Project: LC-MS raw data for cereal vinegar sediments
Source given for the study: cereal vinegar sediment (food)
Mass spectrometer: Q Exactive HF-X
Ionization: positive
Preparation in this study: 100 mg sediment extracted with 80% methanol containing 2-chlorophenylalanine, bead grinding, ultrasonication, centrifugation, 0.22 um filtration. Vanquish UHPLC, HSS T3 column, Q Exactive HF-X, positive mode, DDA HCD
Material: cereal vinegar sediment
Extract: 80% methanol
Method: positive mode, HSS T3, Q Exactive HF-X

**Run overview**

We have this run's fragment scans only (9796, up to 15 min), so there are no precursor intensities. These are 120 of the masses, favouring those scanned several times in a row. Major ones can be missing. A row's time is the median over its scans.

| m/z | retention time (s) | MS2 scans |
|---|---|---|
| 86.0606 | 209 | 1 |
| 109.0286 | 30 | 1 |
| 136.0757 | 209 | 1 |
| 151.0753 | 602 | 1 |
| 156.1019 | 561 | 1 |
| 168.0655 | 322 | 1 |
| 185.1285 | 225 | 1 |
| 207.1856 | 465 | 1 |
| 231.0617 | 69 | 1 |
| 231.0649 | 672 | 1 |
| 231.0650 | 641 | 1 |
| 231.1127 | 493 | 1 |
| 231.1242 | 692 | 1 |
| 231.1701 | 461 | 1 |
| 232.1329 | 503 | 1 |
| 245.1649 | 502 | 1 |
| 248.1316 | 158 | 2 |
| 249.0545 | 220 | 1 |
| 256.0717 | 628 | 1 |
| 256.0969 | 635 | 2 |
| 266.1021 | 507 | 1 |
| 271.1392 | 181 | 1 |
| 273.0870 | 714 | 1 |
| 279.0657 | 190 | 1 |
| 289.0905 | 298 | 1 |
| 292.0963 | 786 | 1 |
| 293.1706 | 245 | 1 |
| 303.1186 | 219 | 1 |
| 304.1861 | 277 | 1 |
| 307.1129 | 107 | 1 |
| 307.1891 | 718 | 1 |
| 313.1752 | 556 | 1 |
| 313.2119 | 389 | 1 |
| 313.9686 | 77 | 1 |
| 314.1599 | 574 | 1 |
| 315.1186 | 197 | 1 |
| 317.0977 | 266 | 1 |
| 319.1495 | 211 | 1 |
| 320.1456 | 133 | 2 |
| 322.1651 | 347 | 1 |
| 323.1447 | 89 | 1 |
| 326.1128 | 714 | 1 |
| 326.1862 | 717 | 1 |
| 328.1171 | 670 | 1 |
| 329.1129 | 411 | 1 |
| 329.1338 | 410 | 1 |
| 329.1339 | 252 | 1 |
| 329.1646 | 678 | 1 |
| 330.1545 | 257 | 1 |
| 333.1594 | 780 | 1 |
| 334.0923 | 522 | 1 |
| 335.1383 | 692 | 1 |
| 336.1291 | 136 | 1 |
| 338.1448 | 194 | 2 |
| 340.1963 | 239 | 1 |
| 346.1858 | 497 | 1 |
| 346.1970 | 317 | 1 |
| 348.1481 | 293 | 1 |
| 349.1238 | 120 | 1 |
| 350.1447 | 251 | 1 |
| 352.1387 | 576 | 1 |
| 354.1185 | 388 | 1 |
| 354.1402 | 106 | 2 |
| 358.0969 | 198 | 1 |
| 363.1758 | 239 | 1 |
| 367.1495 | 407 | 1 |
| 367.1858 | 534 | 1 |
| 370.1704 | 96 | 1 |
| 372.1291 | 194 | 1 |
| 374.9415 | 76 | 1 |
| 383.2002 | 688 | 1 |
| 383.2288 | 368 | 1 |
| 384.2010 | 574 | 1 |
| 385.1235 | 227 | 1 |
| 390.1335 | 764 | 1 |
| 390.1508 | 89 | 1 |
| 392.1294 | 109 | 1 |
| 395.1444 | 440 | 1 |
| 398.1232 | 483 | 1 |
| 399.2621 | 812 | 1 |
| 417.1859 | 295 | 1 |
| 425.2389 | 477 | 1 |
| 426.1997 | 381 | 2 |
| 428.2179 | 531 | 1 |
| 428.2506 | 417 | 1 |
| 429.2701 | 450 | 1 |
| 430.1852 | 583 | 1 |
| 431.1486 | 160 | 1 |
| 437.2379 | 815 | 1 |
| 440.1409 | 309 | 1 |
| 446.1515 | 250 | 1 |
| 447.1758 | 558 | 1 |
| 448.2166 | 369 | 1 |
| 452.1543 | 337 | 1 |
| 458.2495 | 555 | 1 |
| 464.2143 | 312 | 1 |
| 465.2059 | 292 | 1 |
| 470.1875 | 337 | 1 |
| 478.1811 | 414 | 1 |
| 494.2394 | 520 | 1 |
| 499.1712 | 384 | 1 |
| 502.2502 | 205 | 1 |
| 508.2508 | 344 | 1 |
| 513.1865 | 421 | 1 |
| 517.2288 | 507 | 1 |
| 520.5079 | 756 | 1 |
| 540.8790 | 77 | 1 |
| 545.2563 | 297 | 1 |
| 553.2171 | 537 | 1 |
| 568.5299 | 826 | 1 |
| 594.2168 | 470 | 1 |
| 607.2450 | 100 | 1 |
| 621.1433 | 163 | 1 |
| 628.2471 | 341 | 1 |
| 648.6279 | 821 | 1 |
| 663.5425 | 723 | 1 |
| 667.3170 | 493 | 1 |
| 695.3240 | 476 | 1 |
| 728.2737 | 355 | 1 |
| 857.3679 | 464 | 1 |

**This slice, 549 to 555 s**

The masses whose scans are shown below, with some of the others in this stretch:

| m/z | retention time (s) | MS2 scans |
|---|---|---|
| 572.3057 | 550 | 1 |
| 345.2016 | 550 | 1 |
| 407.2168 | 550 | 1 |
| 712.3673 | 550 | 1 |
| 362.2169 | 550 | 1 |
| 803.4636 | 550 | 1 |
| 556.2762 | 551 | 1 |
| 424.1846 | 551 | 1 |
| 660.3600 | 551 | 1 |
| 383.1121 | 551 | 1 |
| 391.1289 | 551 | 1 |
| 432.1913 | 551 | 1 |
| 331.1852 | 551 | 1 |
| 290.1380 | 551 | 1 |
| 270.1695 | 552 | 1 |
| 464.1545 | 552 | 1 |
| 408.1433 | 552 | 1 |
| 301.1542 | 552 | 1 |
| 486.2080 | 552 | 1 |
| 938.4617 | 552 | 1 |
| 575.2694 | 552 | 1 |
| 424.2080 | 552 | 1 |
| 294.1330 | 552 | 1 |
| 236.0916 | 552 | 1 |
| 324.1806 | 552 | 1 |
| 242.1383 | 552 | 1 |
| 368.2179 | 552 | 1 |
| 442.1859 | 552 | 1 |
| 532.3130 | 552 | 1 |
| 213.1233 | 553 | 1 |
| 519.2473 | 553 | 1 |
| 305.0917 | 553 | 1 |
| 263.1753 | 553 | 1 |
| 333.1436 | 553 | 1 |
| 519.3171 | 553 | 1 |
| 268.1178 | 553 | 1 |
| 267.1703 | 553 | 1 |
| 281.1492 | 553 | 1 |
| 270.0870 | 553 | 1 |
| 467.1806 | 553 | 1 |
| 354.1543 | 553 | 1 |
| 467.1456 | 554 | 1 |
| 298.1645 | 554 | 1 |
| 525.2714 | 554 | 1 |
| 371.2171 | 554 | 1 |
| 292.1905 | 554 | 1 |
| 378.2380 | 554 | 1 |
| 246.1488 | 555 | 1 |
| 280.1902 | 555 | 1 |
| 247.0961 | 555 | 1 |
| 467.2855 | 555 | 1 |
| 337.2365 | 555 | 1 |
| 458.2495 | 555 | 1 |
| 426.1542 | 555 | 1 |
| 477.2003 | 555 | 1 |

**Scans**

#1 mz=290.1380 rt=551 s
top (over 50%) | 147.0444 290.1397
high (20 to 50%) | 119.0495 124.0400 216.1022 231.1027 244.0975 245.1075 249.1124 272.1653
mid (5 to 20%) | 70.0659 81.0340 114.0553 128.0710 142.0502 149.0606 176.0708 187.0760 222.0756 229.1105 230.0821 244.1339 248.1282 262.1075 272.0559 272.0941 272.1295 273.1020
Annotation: The ion is C16H20NO4+.
Annotated peaks: m/z 290.1397 C16H20NO4+ (precursor); m/z 272.1295 C16H18NO3+ loss of H2O; m/z 262.1075 C14H16NO4+ loss of C2H4; m/z 249.1124 C14H17O4+ loss of C2H3N; m/z 244.1339 C15H18NO2+ loss of CH2O2; m/z 244.0975 C14H14NO3+ loss of C2H6O; m/z 231.1027 C14H15O3+ loss of C2H5NO; m/z 230.0821 C13H12NO3+ loss of C3H8O; m/z 229.1105 C14H15NO2+•; m/z 216.1022 C13H14NO2+ loss of C3H6O2; m/z 187.0760 C12H11O2+; m/z 176.0708 C10H10NO2+; m/z 149.0606 C9H9O2+; m/z 147.0444 C9H7O2+; m/z 142.0502 C6H8NO3+; m/z 128.0710 C6H10NO2+; m/z 124.0400 C6H6NO2+; m/z 119.0495 C8H7O+; m/z 114.0553 C5H8NO2+; m/z 81.0340 C5H5O+; m/z 70.0659 C4H8N+

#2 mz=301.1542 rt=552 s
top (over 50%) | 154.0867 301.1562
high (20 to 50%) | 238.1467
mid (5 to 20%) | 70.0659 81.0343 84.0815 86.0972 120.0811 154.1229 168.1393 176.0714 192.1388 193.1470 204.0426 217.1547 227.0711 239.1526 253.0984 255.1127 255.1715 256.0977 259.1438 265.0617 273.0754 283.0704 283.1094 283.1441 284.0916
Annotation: The ion is C17H21N2O3+.
Annotated peaks: m/z 301.1562 C17H21N2O3+ (precursor); m/z 256.0977 C15H14NO3+ loss of C2H7N; m/z 253.0984 C15H13N2O2+; m/z 238.1467 C16H18N2+•; m/z 227.0711 C14H11O3+ loss of C3H10N2; m/z 192.1388 C12H18NO+; m/z 176.0714 C10H10NO2+; m/z 154.1229 C9H16NO+; m/z 154.0867 C8H12NO2+; m/z 120.0811 C8H10N+; m/z 86.0972 C5H12N+; m/z 84.0815 C5H10N+; m/z 81.0343 C5H5O+; m/z 70.0659 C4H8N+

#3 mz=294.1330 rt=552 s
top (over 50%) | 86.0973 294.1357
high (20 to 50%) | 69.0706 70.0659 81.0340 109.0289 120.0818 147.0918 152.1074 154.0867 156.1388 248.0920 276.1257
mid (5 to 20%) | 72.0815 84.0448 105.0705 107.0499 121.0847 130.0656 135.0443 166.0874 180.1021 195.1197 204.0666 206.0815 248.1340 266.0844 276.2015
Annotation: Ion C15H20NO5+, likely [M+H]+ of C15H19NO5; structure open. Class: Carboxylic acids and derivatives.
Annotated peaks: m/z 294.1357 C15H20NO5+ (precursor); m/z 248.0920 C13H14NO4+ loss of C2H6O; m/z 206.0815 C11H12NO3+ loss of C4H8O2; m/z 204.0666 C11H10NO3+ loss of C4H10O2; m/z 180.1021 C10H14NO2+; m/z 166.0874 C9H12NO2+; m/z 154.0867 C8H12NO2+; m/z 152.1074 C9H14NO+; m/z 135.0443 C8H7O2+; m/z 130.0656 C9H8N+; m/z 120.0818 C8H10N+; m/z 109.0289 C6H5O2+; m/z 107.0499 C7H7O+; m/z 105.0705 C8H9+; m/z 86.0973 C5H12N+; m/z 84.0448 C4H6NO+; m/z 81.0340 C5H5O+; m/z 72.0815 C4H10N+; m/z 70.0659 C4H8N+; m/z 69.0706 C5H9+

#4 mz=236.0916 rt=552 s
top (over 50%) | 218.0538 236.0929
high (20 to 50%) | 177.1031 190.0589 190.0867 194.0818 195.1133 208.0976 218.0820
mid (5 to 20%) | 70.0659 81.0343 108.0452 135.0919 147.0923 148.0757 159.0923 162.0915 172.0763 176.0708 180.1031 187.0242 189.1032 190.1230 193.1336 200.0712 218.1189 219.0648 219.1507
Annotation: The ion is C12H14NO4+.

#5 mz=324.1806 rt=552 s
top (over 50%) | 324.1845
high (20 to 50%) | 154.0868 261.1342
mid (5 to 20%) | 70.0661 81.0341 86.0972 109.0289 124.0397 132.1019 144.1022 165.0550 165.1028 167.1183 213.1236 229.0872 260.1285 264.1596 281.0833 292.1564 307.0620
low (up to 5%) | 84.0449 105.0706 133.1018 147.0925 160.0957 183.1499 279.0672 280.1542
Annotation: Neutral losses: CH4O to 292.1564. Low-mass fragments fit 165.1028 C9H13N2O+, 154.0868 C8H12NO2+, 147.0925 C9H11N2+, 144.1022 C7H14NO2+, 133.1018 C10H13+, 124.0397 C6H6NO2+, 109.0289 C6H5O2+, 105.0706 C8H9+, 86.0972 C5H12N+, 84.0449 C4H6NO+, 81.0341 C5H5O+. Commonly read as 86.0972 (leucine or isoleucine immonium), though other structures fit.

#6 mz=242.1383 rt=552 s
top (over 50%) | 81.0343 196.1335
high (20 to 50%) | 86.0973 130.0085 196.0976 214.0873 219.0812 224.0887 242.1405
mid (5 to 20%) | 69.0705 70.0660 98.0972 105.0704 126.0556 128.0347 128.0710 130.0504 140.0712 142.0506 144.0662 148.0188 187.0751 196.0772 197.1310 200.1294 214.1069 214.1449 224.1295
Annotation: The ion is C12H20NO4+. Class: Carboxylic acids and derivatives.
Annotated peaks: m/z 242.1405 C12H20NO4+ (precursor); m/z 224.1295 C12H18NO3+ loss of H2O; m/z 214.1449 C11H20NO3+ loss of CO; m/z 200.1294 C10H18NO3+ loss of C2H2O; m/z 196.1335 C11H18NO2+ loss of CH2O2; m/z 196.0976 C10H14NO3+ loss of C2H6O; m/z 144.0662 C6H10NO3+ loss of C6H10O; m/z 142.0506 C6H8NO3+; m/z 140.0712 C7H10NO2+; m/z 130.0504 C5H8NO3+; m/z 128.0710 C6H10NO2+; m/z 128.0347 C5H6NO3+; m/z 126.0556 C6H8NO2+; m/z 105.0704 C8H9+; m/z 98.0972 C6H12N+; m/z 86.0973 C5H12N+; m/z 81.0343 C5H5O+; m/z 70.0660 C4H8N+; m/z 69.0705 C5H9+

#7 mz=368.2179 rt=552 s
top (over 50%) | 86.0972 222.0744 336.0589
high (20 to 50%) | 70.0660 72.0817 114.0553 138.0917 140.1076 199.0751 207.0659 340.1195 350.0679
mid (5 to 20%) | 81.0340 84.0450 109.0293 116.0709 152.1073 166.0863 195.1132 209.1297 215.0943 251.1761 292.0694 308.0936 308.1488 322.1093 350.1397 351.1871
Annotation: The ion is C18H30N3O5+.
Annotated peaks: m/z 251.1761 C14H23N2O2+; m/z 209.1297 C11H17N2O2+; m/z 207.0659 C11H11O4+; m/z 199.0751 C11H9N3O+•; m/z 195.1132 C10H15N2O2+; m/z 166.0863 C9H12NO2+; m/z 152.1073 C9H14NO+; m/z 140.1076 C8H14NO+; m/z 138.0917 C8H12NO+; m/z 116.0709 C5H10NO2+; m/z 114.0553 C5H8NO2+; m/z 109.0293 C6H5O2+; m/z 86.0972 C5H12N+; m/z 84.0450 C4H6NO+; m/z 81.0340 C5H5O+; m/z 72.0817 C4H10N+; m/z 70.0660 C4H8N+

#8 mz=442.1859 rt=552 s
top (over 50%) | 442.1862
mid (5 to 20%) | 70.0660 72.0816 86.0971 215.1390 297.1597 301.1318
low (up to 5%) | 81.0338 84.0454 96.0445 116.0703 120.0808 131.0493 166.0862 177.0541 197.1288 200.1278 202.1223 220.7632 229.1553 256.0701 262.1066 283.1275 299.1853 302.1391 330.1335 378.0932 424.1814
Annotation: Tentative composition C24H28NO7+.
Annotated peaks: m/z 442.1862 C24H28NO7+ (precursor); m/z 302.1391 C17H20NO4+; m/z 301.1318 C17H19NO4+•; m/z 166.0862 C9H12NO2+; m/z 131.0493 C9H7O+; m/z 120.0808 C8H10N+; m/z 116.0703 C5H10NO2+; m/z 96.0445 C5H6NO+; m/z 86.0971 C5H12N+; m/z 84.0454 C4H6NO+; m/z 81.0338 C5H5O+; m/z 72.0816 C4H10N+; m/z 70.0660 C4H8N+

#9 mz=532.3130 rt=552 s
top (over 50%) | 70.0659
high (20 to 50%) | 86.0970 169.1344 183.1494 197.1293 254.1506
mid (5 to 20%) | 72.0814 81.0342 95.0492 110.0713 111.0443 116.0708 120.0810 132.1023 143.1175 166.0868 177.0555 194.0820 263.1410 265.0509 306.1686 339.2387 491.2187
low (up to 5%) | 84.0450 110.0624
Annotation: Tentative composition C27H42N5O6+.
Annotated peaks: m/z 265.0509 C16H9O4+; m/z 263.1410 C14H19N2O3+; m/z 254.1506 C12H20N3O3+; m/z 197.1293 C10H17N2O2+; m/z 194.0820 C10H12NO3+; m/z 183.1494 C10H19N2O+; m/z 177.0555 C10H9O3+; m/z 169.1344 C9H17N2O+; m/z 166.0868 C9H12NO2+; m/z 132.1023 C6H14NO2+; m/z 120.0810 C8H10N+; m/z 116.0708 C5H10NO2+; m/z 111.0443 C6H7O2+; m/z 110.0713 C5H8N3+; m/z 95.0492 C6H7O+; m/z 86.0970 C5H12N+; m/z 84.0450 C4H6NO+; m/z 81.0342 C5H5O+; m/z 72.0814 C4H10N+; m/z 70.0659 C4H8N+

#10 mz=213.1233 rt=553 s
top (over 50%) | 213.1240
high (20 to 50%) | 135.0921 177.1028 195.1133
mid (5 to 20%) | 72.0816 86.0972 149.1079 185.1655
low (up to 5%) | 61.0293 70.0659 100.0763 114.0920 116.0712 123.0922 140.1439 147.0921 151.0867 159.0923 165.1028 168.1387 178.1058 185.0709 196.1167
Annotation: The ion is C10H17N2O3+. Class: Diazines.
Annotated peaks: m/z 213.1240 C10H17N2O3+ (precursor); m/z 195.1133 C10H15N2O2+ loss of H2O; m/z 177.1028 C10H13N2O+ loss of 2 H2O; m/z 165.1028 C9H13N2O+ loss of CH4O2; m/z 151.0867 C8H11N2O+ loss of C2H6O2; m/z 149.1079 C9H13N2+ loss of CH2O2 + H2O; m/z 147.0921 C9H11N2+; m/z 135.0921 C8H11N2+ loss of C2H6O3; m/z 86.0972 C5H12N+; m/z 72.0816 C4H10N+; m/z 70.0659 C4H8N+

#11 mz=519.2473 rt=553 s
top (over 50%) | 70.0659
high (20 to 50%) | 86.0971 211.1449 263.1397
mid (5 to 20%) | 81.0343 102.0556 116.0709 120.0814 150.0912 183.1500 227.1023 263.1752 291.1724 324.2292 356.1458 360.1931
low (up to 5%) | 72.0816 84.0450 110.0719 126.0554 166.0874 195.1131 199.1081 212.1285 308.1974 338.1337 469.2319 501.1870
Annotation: Ion C25H35N4O8+, likely [M+H]+ of C25H34N4O8; structure open.
Annotated peaks: m/z 360.1931 C19H26N3O4+; m/z 356.1458 C15H22N3O7+; m/z 324.2292 C17H30N3O3+; m/z 291.1724 C16H23N2O3+; m/z 263.1397 C14H19N2O3+; m/z 211.1449 C11H19N2O2+; m/z 199.1081 C9H15N2O3+; m/z 183.1500 C10H19N2O+; m/z 150.0912 C9H12NO+; m/z 120.0814 C8H10N+; m/z 116.0709 C5H10NO2+; m/z 110.0719 C5H8N3+; m/z 102.0556 C4H8NO2+; m/z 86.0971 C5H12N+; m/z 84.0450 C4H6NO+; m/z 81.0343 C5H5O+; m/z 70.0659 C4H8N+

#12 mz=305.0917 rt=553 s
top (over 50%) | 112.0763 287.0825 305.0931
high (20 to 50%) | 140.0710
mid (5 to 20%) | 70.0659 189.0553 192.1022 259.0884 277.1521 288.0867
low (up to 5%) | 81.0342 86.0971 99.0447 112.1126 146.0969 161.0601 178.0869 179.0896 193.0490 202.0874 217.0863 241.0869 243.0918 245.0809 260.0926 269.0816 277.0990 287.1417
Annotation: Ion C18H13N2O3+, likely [M+H]+ of C18H12N2O3; structure open.
Annotated peaks: m/z 305.0931 C18H13N2O3+ (precursor); m/z 287.0825 C18H11N2O2+ loss of H2O; m/z 277.0990 C17H13N2O2+ loss of CO; m/z 259.0884 C17H11N2O+ loss of CH2O2; m/z 243.0918 C17H11N2+ loss of CH2O3; m/z 189.0553 C11H9O3+

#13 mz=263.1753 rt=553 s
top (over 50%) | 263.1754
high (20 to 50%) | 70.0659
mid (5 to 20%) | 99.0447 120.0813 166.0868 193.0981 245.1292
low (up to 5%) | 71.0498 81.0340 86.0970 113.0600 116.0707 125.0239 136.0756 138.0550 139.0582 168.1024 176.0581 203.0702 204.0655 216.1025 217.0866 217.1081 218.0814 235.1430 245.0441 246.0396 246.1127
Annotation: Ion C15H23N2O2+, likely [M+H]+ of C15H22N2O2; structure open.
Annotated peaks: m/z 263.1754 C15H23N2O2+ (precursor); m/z 193.0981 C10H13N2O2+ loss of C5H10; m/z 168.1024 C9H14NO2+ loss of C6H9N; m/z 166.0868 C9H12NO2+ loss of C6H11N; m/z 138.0550 C7H8NO2+; m/z 136.0756 C8H10NO+; m/z 120.0813 C8H10N+; m/z 116.0707 C5H10NO2+; m/z 113.0600 C6H9O2+; m/z 99.0447 C5H7O2+; m/z 71.0498 C4H7O+; m/z 70.0659 C4H8N+

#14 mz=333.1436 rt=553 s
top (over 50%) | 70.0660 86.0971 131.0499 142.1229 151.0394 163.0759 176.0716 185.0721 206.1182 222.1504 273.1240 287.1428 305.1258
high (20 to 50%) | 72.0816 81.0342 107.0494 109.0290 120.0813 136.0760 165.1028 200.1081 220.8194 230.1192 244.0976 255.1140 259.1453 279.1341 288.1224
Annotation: Ion C17H21N2O5+; neutral C17H20N2O5, RDBE 9; structure open.
Annotated peaks: m/z 279.1341 C14H19N2O4+ loss of C3H2O; m/z 273.1240 C15H17N2O3+ loss of C2H4O2; m/z 259.1453 C15H19N2O2+ loss of C2H2O3; m/z 255.1140 C15H15N2O2+ loss of C2H6O3; m/z 244.0976 C14H14NO3+ loss of C3H7NO2; m/z 230.1192 C14H16NO2+; m/z 206.1182 C12H16NO2+; m/z 200.1081 C13H14NO+; m/z 185.0721 C11H9N2O+; m/z 176.0716 C10H10NO2+; m/z 165.1028 C9H13N2O+; m/z 163.0759 C10H11O2+; m/z 151.0394 C8H7O3+; m/z 142.1229 C8H16NO+; m/z 136.0760 C8H10NO+; m/z 131.0499 C9H7O+; m/z 120.0813 C8H10N+; m/z 109.0290 C6H5O2+; m/z 107.0494 C7H7O+; m/z 86.0971 C5H12N+; m/z 81.0342 C5H5O+; m/z 72.0816 C4H10N+; m/z 70.0660 C4H8N+

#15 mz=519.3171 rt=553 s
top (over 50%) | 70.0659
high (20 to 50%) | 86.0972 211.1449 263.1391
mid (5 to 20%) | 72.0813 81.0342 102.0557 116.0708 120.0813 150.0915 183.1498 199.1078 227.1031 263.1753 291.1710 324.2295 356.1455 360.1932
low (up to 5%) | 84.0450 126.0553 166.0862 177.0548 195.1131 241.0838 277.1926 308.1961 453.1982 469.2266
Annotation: Ion C27H43N4O6+, likely [M+H]+ of C27H42N4O6; structure open.
Annotated peaks: m/z 360.1932 C19H26N3O4+; m/z 324.2295 C17H30N3O3+; m/z 291.1710 C16H23N2O3+; m/z 227.1031 C10H15N2O4+; m/z 211.1449 C11H19N2O2+; m/z 199.1078 C9H15N2O3+; m/z 183.1498 C10H19N2O+; m/z 150.0915 C9H12NO+; m/z 120.0813 C8H10N+; m/z 116.0708 C5H10NO2+; m/z 102.0557 C4H8NO2+; m/z 86.0972 C5H12N+; m/z 84.0450 C4H6NO+; m/z 81.0342 C5H5O+; m/z 72.0813 C4H10N+; m/z 70.0659 C4H8N+

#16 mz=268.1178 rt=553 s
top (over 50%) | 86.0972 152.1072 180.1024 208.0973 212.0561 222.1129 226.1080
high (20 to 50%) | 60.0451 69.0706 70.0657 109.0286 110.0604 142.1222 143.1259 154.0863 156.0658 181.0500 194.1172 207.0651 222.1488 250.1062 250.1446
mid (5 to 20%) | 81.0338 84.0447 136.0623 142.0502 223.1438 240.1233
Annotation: The ion is C13H18NO5+. Class: Carboxylic acids and derivatives.
Annotated peaks: m/z 240.1233 C12H18NO4+ loss of CO; m/z 226.1080 C11H16NO4+ loss of C2H2O; m/z 222.1129 C12H16NO3+ loss of CH2O2; m/z 212.0561 C9H10NO5+ loss of C4H8; m/z 208.0973 C11H14NO3+ loss of C2H4O2; m/z 181.0500 C9H9O4+ loss of C4H9NO; m/z 180.1024 C10H14NO2+ loss of C3H4O3; m/z 156.0658 C7H10NO3+; m/z 154.0863 C8H12NO2+; m/z 152.1072 C9H14NO+; m/z 142.0502 C6H8NO3+; m/z 110.0604 C6H8NO+; m/z 109.0286 C6H5O2+; m/z 86.0972 C5H12N+; m/z 84.0447 C4H6NO+; m/z 81.0338 C5H5O+; m/z 70.0657 C4H8N+; m/z 69.0706 C5H9+; m/z 60.0451 C2H6NO+

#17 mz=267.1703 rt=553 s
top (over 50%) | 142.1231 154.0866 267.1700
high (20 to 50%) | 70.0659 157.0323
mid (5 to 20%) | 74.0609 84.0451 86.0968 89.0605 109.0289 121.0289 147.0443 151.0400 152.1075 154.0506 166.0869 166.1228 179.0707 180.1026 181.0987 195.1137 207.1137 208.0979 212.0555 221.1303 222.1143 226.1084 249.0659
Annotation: Tentative composition C14H23N2O3+.
Annotated peaks: m/z 267.1700 C14H23N2O3+ (precursor); m/z 222.1143 C12H16NO3+ loss of C2H7N; m/z 221.1303 C12H17N2O2+ loss of C2H6O; m/z 208.0979 C11H14NO3+ loss of C3H9N; m/z 207.1137 C11H15N2O2+ loss of C3H8O; m/z 195.1137 C10H15N2O2+ loss of C4H8O; m/z 181.0987 C9H13N2O2+ loss of C5H10O; m/z 180.1026 C10H14NO2+ loss of C4H9NO; m/z 179.0707 C10H11O3+ loss of C4H12N2; m/z 166.1228 C10H16NO+; m/z 166.0869 C9H12NO2+; m/z 154.0866 C8H12NO2+; m/z 154.0506 C7H8NO3+; m/z 152.1075 C9H14NO+; m/z 151.0400 C8H7O3+; m/z 142.1231 C8H16NO+; m/z 121.0289 C7H5O2+; m/z 109.0289 C6H5O2+; m/z 86.0968 C5H12N+; m/z 84.0451 C4H6NO+; m/z 74.0609 C3H8NO+; m/z 70.0659 C4H8N+

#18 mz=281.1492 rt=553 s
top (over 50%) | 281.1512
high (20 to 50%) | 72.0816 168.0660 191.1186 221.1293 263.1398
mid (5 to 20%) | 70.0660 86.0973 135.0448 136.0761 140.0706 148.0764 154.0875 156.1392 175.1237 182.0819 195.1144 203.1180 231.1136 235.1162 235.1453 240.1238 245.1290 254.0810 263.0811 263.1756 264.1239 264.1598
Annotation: The ion is C14H21N2O4+.
Annotated peaks: m/z 281.1512 C14H21N2O4+ (precursor); m/z 264.1239 C14H18NO4+ loss of NH3; m/z 263.1398 C14H19N2O3+ loss of H2O; m/z 245.1290 C14H17N2O2+ loss of 2 H2O; m/z 240.1238 C12H18NO4+ loss of C2H3N; m/z 235.1453 C13H19N2O2+ loss of CH2O2; m/z 231.1136 C13H15N2O2+; m/z 221.1293 C12H17N2O2+ loss of C2H4O2; m/z 203.1180 C12H15N2O+ loss of C2H6O3; m/z 195.1144 C10H15N2O2+ loss of C4H6O2; m/z 191.1186 C11H15N2O+ loss of C3H6O3; m/z 182.0819 C9H12NO3+ loss of C5H9NO; m/z 175.1237 C11H15N2+; m/z 168.0660 C8H10NO3+; m/z 156.1392 C9H18NO+; m/z 154.0875 C8H12NO2+; m/z 148.0764 C9H10NO+; m/z 140.0706 C7H10NO2+; m/z 136.0761 C8H10NO+; m/z 135.0448 C8H7O2+; m/z 86.0973 C5H12N+; m/z 72.0816 C4H10N+; m/z 70.0660 C4H8N+

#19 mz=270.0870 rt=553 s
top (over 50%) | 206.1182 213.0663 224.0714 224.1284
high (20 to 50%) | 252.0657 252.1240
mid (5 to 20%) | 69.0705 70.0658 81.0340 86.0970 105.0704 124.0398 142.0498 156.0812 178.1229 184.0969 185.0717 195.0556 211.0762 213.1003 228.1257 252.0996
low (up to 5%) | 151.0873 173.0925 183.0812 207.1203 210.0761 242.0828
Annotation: Neutral losses: C2H5NO2 to 195.0556. Low-mass fragments fit 156.0812 C11H10N+, 124.0398 C6H6NO2+, 105.0704 C8H9+, 86.0970 C5H12N+, 81.0340 C5H5O+, 70.0658 C4H8N+, 69.0705 C5H9+.

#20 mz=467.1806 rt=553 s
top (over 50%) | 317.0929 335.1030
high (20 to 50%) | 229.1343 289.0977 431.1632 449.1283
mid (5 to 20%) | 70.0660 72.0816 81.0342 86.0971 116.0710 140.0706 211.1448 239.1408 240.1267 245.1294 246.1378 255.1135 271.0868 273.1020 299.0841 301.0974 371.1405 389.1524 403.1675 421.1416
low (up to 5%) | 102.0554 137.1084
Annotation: Candidate ion formulas, none certain: C25H27N2O7+ 0.52. The first would be C25H26N2O7 as [M+H]+. If C25H27N2O7+: fragments: 431.1632 C25H23N2O5+, 421.1416 C23H21N2O6+, 403.1675 C24H23N2O4+, 389.1524 C23H21N2O4+, 371.1405 C23H19N2O3+, 335.1030 C19H15N2O4+, 317.0929 C19H13N2O3+, 301.0974 C19H13N2O2+, 289.0977 C18H13N2O2+, 271.0868 C18H11N2O+, 255.1135 C15H15N2O2+, 245.1294 C14H17N2O2+, 239.1408 C12H19N2O3+, 229.1343 C14H17N2O+, 211.1448 C11H19N2O2+, 140.0706 C7H10NO2+, 137.1084 C8H13N2+, 116.0710 C5H10NO2+, 102.0554 C4H8NO2+, 86.0971 C5H12N+, 81.0342 C5H5O+, 72.0816 C4H10N+, 70.0660 C4H8N+.

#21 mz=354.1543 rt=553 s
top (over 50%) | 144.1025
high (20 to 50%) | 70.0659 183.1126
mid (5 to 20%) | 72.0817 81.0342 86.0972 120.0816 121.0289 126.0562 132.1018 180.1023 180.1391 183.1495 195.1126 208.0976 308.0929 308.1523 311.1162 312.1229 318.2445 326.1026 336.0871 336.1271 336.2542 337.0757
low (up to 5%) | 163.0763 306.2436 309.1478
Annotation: Tentative composition C17H24NO7+.
Annotated peaks: m/z 312.1229 C15H20O7+•; m/z 208.0976 C11H14NO3+; m/z 180.1391 C11H18NO+; m/z 180.1023 C10H14NO2+; m/z 163.0763 C10H11O2+; m/z 144.1025 C7H14NO2+; m/z 132.1018 C6H14NO2+; m/z 126.0562 C6H8NO2+; m/z 121.0289 C7H5O2+; m/z 120.0816 C8H10N+; m/z 86.0972 C5H12N+; m/z 81.0342 C5H5O+; m/z 72.0817 C4H10N+; m/z 70.0659 C4H8N+

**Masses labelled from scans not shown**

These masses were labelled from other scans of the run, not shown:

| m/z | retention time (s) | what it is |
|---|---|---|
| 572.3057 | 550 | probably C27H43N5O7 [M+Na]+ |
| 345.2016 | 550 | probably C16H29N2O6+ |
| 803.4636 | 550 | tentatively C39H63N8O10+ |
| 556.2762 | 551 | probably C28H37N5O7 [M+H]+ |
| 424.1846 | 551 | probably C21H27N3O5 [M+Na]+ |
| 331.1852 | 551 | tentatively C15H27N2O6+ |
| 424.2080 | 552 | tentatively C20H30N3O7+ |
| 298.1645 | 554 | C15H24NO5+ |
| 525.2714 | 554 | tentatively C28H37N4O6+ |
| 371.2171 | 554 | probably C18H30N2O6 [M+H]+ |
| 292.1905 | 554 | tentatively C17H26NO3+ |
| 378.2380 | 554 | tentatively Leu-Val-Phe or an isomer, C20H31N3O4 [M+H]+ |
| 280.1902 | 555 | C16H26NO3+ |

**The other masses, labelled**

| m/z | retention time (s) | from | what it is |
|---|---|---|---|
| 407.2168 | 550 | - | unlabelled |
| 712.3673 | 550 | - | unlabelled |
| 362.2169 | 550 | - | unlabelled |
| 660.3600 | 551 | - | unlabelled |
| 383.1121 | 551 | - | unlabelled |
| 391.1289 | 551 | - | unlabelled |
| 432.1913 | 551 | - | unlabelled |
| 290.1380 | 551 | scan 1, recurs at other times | C16H20NO4+ (perhaps background, or a peak's tail) |
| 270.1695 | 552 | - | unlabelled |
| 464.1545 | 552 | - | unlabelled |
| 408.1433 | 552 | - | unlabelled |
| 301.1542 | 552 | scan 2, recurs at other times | C17H21N2O3+ (perhaps background, or a peak's tail) |
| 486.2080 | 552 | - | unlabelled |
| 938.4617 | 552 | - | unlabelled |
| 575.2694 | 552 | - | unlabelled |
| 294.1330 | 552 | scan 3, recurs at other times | probably C15H19NO5 [M+H]+ (perhaps background, or a peak's tail) |
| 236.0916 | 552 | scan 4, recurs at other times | probably C12H14NO4+ (perhaps background, or a peak's tail) |
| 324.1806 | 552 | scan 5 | unlabelled |
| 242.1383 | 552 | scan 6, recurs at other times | C12H20NO4+ (perhaps background, or a peak's tail) |
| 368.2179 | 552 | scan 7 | C18H30N3O5+ |
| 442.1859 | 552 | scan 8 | tentatively C24H28NO7+ |
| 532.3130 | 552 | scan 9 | tentatively C27H42N5O6+ |
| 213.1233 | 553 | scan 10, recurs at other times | C10H17N2O3+ (perhaps background, or a peak's tail) |
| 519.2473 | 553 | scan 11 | probably C25H34N4O8 [M+H]+ |
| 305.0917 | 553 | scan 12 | probably C18H12N2O3 [M+H]+ |
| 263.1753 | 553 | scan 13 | probably C15H22N2O2 [M+H]+ |
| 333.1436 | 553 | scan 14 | C17H21N2O5+ |
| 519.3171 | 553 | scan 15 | probably C27H42N4O6 [M+H]+ |
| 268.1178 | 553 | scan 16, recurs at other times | C13H18NO5+ (perhaps background, or a peak's tail) |
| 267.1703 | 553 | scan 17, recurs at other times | tentatively C14H23N2O3+ (perhaps background, or a peak's tail) |
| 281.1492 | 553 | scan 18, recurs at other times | C14H21N2O4+ (perhaps background, or a peak's tail) |
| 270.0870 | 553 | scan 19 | unlabelled |
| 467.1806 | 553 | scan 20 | unlabelled |
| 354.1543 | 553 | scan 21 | tentatively C17H24NO7+ |
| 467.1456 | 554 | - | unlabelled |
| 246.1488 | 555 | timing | probably [M+H-NH3]+ of the molecule that gives 263.1753 (C15H22N2O2) |
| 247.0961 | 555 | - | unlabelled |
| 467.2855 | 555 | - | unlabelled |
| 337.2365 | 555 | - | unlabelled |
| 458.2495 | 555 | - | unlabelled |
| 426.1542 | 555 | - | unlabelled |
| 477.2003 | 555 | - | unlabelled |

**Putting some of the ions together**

- At 553 s, 2 masses probably come from one molecule, C15H22N2O2: 263.1753 [M+H]+ and 246.1488 [M+H-NH3]+.